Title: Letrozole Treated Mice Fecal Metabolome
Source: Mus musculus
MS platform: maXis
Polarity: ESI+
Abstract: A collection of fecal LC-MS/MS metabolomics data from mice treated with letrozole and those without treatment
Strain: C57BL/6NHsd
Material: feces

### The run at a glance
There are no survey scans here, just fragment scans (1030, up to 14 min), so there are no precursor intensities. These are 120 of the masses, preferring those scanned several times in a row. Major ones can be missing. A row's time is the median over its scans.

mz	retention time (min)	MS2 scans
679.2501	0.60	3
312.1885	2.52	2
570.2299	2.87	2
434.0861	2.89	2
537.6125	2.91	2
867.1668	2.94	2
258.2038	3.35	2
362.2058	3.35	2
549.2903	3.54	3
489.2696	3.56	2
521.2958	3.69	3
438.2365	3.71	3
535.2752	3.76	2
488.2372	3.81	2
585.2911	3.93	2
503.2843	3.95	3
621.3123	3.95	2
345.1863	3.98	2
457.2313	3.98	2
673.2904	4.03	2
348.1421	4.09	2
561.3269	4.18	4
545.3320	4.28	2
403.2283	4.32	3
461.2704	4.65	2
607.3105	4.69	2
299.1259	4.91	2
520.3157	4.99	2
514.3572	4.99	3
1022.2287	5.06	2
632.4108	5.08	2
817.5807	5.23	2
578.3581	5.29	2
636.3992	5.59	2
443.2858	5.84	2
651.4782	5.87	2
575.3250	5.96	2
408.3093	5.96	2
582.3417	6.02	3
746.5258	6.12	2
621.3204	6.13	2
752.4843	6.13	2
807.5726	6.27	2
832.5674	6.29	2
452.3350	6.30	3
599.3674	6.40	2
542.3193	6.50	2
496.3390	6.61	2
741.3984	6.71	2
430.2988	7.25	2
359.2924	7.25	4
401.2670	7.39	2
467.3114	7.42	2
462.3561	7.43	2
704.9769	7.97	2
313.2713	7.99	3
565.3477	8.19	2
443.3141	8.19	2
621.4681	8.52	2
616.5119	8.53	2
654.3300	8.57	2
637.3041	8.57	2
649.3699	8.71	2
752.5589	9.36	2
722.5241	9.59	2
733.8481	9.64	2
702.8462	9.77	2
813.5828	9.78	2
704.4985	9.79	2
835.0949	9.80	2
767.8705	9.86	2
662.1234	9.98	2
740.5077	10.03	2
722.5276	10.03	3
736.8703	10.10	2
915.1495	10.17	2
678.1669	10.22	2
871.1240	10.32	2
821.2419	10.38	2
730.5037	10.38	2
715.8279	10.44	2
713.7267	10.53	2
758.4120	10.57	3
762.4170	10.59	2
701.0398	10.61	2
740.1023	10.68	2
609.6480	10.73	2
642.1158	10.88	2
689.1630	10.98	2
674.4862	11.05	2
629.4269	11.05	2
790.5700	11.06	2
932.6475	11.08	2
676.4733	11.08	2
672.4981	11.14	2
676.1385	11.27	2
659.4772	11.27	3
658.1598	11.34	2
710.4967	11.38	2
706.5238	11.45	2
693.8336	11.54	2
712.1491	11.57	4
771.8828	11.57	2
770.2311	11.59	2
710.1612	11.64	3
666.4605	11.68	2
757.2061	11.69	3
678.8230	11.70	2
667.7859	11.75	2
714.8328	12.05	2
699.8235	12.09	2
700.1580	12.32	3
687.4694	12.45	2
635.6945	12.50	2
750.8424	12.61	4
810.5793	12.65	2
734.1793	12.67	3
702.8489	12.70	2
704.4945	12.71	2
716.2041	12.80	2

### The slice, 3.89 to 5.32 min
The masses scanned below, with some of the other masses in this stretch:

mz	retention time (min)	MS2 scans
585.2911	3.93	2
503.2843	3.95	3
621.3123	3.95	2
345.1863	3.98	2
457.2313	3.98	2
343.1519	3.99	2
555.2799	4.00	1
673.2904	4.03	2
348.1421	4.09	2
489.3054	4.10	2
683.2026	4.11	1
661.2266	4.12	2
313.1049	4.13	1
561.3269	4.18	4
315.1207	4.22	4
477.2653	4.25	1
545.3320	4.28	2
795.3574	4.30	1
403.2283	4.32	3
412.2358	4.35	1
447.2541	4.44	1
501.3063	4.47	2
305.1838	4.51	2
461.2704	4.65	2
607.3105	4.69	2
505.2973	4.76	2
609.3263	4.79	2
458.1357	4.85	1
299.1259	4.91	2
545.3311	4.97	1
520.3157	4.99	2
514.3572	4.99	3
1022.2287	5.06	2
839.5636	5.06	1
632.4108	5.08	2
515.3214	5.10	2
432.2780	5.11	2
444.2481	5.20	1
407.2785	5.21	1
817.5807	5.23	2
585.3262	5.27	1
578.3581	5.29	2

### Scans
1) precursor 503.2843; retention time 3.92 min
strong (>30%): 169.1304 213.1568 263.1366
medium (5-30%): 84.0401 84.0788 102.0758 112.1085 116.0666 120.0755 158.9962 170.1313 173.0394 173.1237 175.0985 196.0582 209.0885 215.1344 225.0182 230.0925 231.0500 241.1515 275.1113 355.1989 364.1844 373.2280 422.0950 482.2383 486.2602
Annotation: Tentative composition C26H39N4O6+.
Assigned peaks: 373.2280 C18H33N2O6+ | 355.1989 C21H27N2O3+ | 275.1113 C13H15N4O3+ | 263.1366 C14H19N2O3+ | 241.1515 C12H21N2O3+ | 230.0925 C17H12N+ | 213.1568 C11H21N2O2+ | 209.0885 C10H13N2O3+ | 196.0582 C9H10NO4+ | 120.0755 C3H10N3O2+ | 84.0788 C5H10N+

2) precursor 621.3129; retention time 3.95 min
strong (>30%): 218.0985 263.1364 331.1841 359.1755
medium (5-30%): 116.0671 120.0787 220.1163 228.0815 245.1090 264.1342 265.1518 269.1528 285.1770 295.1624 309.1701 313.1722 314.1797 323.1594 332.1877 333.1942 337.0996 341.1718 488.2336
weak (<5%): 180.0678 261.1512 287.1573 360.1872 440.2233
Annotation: Likely formula C30H44N4O10 ([M+H]+, ion C30H45N4O10+).
Assigned peaks: 488.2336 C25H34N3O7+ | 440.2233 C22H34NO8+ | 360.1872 C19H26N3O4+ | 333.1942 C22H25N2O+ | 331.1841 C15H27N2O6+ | 323.1594 C21H23O3+ | 313.1722 C15H25N2O5+ | 295.1624 C15H23N2O4+ | 287.1573 C13H23N2O5+ | 285.1770 C14H25N2O4+ | 265.1518 C14H21N2O3+ | 264.1342 C18H18NO+ | 263.1364 C14H19N2O3+ | 261.1512 C10H21N4O4+ | 245.1090 C10H17N2O5+ | 220.1163 C9H18NO5+ | 120.0787 C8H10N+

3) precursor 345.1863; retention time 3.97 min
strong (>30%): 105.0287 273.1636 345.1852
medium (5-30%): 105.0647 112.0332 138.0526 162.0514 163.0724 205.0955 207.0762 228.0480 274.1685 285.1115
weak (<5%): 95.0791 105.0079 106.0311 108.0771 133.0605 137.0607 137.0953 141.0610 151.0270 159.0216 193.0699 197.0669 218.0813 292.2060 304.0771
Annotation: The ion is C15H30NaO7+. This scan alone may not settle the call.

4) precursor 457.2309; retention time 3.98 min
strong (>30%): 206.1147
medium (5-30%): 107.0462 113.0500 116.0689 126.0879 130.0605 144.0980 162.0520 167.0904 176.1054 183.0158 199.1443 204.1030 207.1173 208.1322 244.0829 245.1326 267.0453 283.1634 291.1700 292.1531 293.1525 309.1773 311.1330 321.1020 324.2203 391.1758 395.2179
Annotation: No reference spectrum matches. No confident formula. Fragments with one fitting formula: 116.0689 C5H10NO2+.

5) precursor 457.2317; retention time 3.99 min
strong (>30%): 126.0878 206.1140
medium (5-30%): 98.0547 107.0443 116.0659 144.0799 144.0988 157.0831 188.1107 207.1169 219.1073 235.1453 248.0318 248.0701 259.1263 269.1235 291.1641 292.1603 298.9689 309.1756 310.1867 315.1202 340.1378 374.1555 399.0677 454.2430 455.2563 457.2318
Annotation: Tentative composition C25H33N2O6+.
Possible structures for C25H32N2O6 [M+H]+ (probability): Vindoline, CCC12C=CCN3CCC4(c5ccc(OC)cc5N(C)C4C(O)(C(=O)OC)C1OC(C)=O)C32 (23%) | other (77%)
Assigned peaks: 457.2318 C25H33N2O6+ precursor | 374.1555 C20H24NO6+ | 315.1202 C18H19O5+ | 309.1756 C16H25N2O4+ | 259.1263 C11H19N2O5+ | 235.1453 C18H19+ | 206.1140 C12H16NO2+ | 157.0831 C8H13O3+ | 144.0799 C10H10N+ | 107.0443 C2H7N2O3+

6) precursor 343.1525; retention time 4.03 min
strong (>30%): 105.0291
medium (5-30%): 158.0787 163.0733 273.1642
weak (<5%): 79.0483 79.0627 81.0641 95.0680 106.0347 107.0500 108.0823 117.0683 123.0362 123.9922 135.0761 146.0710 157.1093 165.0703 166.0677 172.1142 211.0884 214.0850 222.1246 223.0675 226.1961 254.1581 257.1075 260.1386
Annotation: Tentative composition C20H23O5+. Much of the strong signal is not assigned to this ion.

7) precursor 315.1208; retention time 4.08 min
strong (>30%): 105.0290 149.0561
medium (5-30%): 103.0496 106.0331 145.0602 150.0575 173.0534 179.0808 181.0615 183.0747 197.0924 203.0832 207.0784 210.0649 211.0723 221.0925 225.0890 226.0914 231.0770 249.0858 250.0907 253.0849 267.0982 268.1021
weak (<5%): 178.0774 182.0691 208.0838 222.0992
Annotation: The ion is C18H19O5+. Much of the strong signal is not assigned to this ion.

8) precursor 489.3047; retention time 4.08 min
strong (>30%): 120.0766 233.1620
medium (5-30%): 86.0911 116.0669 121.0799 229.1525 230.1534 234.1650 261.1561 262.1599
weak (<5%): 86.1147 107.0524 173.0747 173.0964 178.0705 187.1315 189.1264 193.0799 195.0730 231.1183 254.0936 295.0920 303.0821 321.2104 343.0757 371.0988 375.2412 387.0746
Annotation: Likely formula C26H40N4O5 ([M+H]+, ion C26H41N4O5+). Class: Polypeptides.
Assigned peaks: 261.1561 C15H21N2O2+ | 233.1620 C14H21N2O+ | 229.1525 C11H21N2O3+ | 195.0730 C9H11N2O3+

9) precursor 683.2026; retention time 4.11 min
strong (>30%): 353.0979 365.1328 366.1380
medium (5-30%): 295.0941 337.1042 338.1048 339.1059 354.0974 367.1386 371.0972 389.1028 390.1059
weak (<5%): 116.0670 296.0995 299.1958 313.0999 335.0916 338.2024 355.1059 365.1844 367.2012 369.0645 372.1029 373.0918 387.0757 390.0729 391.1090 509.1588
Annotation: The ion is C36H36NaO12+.
Assigned peaks: 354.0974 C25H15NaO+• | 339.1059 C16H19O8+ | 337.1042 C20H17O5+ | 295.0941 C18H15O4+

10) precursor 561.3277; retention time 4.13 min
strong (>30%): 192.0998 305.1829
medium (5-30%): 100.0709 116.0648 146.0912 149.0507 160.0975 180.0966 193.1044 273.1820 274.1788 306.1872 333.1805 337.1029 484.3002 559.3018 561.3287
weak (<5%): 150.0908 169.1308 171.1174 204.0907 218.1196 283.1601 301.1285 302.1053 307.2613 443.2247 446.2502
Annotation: Likely formula C29H44N4O7 ([M+H]+, ion C29H45N4O7+).
Assigned peaks: 561.3287 C29H45N4O7+ precursor | 446.2502 C25H36NO6+ | 443.2247 C23H31N4O5+ | 307.2613 C20H35O2+ | 305.1829 C17H25N2O3+ | 301.1285 C20H17N2O+ | 274.1788 C17H24NO2+ | 273.1820 C18H25O2+ | 192.0998 C11H14NO2+ | 180.0966 C5H14N3O4+ | 169.1308 C9H17N2O+ | 160.0975 C10H12N2+• | 150.0908 C9H12NO+ | 146.0912 C5H12N3O2+

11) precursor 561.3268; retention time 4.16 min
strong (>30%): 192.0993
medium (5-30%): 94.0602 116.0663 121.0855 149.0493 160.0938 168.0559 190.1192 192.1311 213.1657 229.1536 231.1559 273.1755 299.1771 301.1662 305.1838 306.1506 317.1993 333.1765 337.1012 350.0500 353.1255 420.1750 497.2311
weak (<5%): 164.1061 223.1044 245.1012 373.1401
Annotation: Likely formula C29H44N4O7 ([M+H]+, ion C29H45N4O7+). This scan alone may not settle the call.
Assigned peaks: 337.1012 C15H17N2O7+ | 333.1765 C18H25N2O4+ | 306.1506 C13H24NO7+ | 305.1838 C17H25N2O3+ | 301.1662 C21H21N2+ | 245.1012 C12H13N4O2+ | 231.1559 C12H23O4+ | 229.1536 C11H21N2O3+ | 223.1044 C11H15N2O3+ | 192.1311 C7H18N3O3+ | 192.0993 C11H14NO2+ | 164.1061 C10H14NO+ | 121.0855 C5H13O3+

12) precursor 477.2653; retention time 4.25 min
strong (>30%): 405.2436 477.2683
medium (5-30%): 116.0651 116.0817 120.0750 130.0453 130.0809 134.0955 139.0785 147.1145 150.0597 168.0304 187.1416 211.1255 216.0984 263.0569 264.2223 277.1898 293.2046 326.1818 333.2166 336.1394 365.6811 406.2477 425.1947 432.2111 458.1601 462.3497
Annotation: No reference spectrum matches. No confident formula. Fragments with one fitting formula: 134.0955 C9H12N+.

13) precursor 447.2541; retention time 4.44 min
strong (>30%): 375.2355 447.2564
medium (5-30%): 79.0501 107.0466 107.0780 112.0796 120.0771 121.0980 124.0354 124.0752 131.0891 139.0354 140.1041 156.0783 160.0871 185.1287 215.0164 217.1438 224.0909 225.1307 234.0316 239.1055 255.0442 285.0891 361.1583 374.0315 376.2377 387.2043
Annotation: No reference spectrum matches. No confident formula. Fragments with one fitting formula: 124.0752 C7H10NO+.

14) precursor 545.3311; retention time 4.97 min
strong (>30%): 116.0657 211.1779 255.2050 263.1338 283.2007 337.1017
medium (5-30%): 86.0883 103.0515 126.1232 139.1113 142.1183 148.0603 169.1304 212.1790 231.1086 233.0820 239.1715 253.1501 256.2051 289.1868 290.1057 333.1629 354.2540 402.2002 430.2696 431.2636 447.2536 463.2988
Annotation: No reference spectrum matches. No confident formula. Fragments with one fitting formula: 139.1113 C9H15O+.

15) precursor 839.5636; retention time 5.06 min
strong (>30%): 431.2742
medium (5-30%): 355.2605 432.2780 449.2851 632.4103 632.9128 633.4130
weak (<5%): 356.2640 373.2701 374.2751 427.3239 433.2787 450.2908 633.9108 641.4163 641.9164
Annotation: The ion is C48H80NaO10+. Class: Steroids and steroid derivatives.
Assigned peaks: 355.2605 C24H35O2+

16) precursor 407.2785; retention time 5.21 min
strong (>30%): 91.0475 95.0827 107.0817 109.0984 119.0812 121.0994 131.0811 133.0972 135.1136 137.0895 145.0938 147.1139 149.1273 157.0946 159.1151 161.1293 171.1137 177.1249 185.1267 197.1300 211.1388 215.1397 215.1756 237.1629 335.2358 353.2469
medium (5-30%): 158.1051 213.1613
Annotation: The ion is C24H39O5+. This scan alone may not settle the call. Much of the strong signal is not assigned to this ion.

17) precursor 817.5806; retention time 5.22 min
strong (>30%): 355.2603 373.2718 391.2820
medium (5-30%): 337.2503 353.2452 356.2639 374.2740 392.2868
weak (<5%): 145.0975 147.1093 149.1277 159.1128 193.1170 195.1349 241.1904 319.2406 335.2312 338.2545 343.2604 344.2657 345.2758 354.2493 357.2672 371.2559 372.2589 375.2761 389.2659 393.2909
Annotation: The ion is C48H81O10+. Class: Steroids and steroid derivatives.
Assigned peaks: 391.2820 C24H39O4+ | 389.2659 C24H37O4+ | 373.2718 C24H37O3+ | 371.2559 C24H35O3+ | 355.2603 C24H35O2+ | 353.2452 C24H33O2+ | 337.2503 C24H33O+

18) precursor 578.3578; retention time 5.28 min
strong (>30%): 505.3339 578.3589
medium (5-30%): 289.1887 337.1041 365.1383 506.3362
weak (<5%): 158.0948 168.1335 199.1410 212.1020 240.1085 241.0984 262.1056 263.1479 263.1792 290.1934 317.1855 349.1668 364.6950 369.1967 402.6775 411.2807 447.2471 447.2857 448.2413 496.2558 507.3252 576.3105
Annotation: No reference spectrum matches. Candidate ion formulas, none certain: C34H48N3O5+, score 0.11.

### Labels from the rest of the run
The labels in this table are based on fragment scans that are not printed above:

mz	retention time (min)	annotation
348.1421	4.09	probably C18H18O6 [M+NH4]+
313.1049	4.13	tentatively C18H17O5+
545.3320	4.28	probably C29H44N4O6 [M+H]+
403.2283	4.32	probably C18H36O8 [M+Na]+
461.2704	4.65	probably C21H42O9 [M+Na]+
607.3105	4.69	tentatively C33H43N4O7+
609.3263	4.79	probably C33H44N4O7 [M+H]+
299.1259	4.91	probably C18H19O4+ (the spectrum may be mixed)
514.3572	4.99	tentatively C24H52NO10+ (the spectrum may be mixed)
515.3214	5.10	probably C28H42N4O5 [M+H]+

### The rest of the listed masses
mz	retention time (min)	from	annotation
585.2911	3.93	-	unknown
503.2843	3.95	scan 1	tentatively C26H39N4O6+
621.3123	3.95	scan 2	probably C30H44N4O10 [M+H]+
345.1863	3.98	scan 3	probably C15H30NaO7+
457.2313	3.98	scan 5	tentatively C25H33N2O6+
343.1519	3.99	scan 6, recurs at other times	tentatively C20H23O5+ (the spectrum may be mixed) (perhaps background, or a peak's tail)
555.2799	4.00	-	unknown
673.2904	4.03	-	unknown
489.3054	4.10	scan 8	probably C26H40N4O5 [M+H]+
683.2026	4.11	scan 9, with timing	probably [2M+Na]+ of the molecule that gives 348.1421 (C18H18O6)
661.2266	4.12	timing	probably [2M+H]+ of the molecule that gives 348.1421 (C18H18O6)
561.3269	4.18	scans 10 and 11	probably C29H44N4O7 [M+H]+
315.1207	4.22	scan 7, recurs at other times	probably C18H19O5+ (the spectrum may be mixed) (perhaps background, or a peak's tail)
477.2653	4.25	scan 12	unknown
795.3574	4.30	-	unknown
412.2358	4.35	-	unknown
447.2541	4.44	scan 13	unknown
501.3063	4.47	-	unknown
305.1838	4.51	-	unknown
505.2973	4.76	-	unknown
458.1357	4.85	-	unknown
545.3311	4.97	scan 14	unknown
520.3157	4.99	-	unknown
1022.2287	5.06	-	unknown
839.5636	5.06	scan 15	C48H80NaO10+
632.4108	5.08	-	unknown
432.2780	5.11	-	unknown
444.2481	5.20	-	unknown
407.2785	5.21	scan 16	probably C24H39O5+ (the spectrum may be mixed)
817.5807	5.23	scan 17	C48H81O10+
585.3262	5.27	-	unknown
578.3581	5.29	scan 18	unknown

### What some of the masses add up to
- At 4.09 min, 3 masses probably come from one molecule, C18H18O6: 348.1421 [M+NH4]+, 661.2266 [2M+H]+ and 683.2026 [2M+Na]+.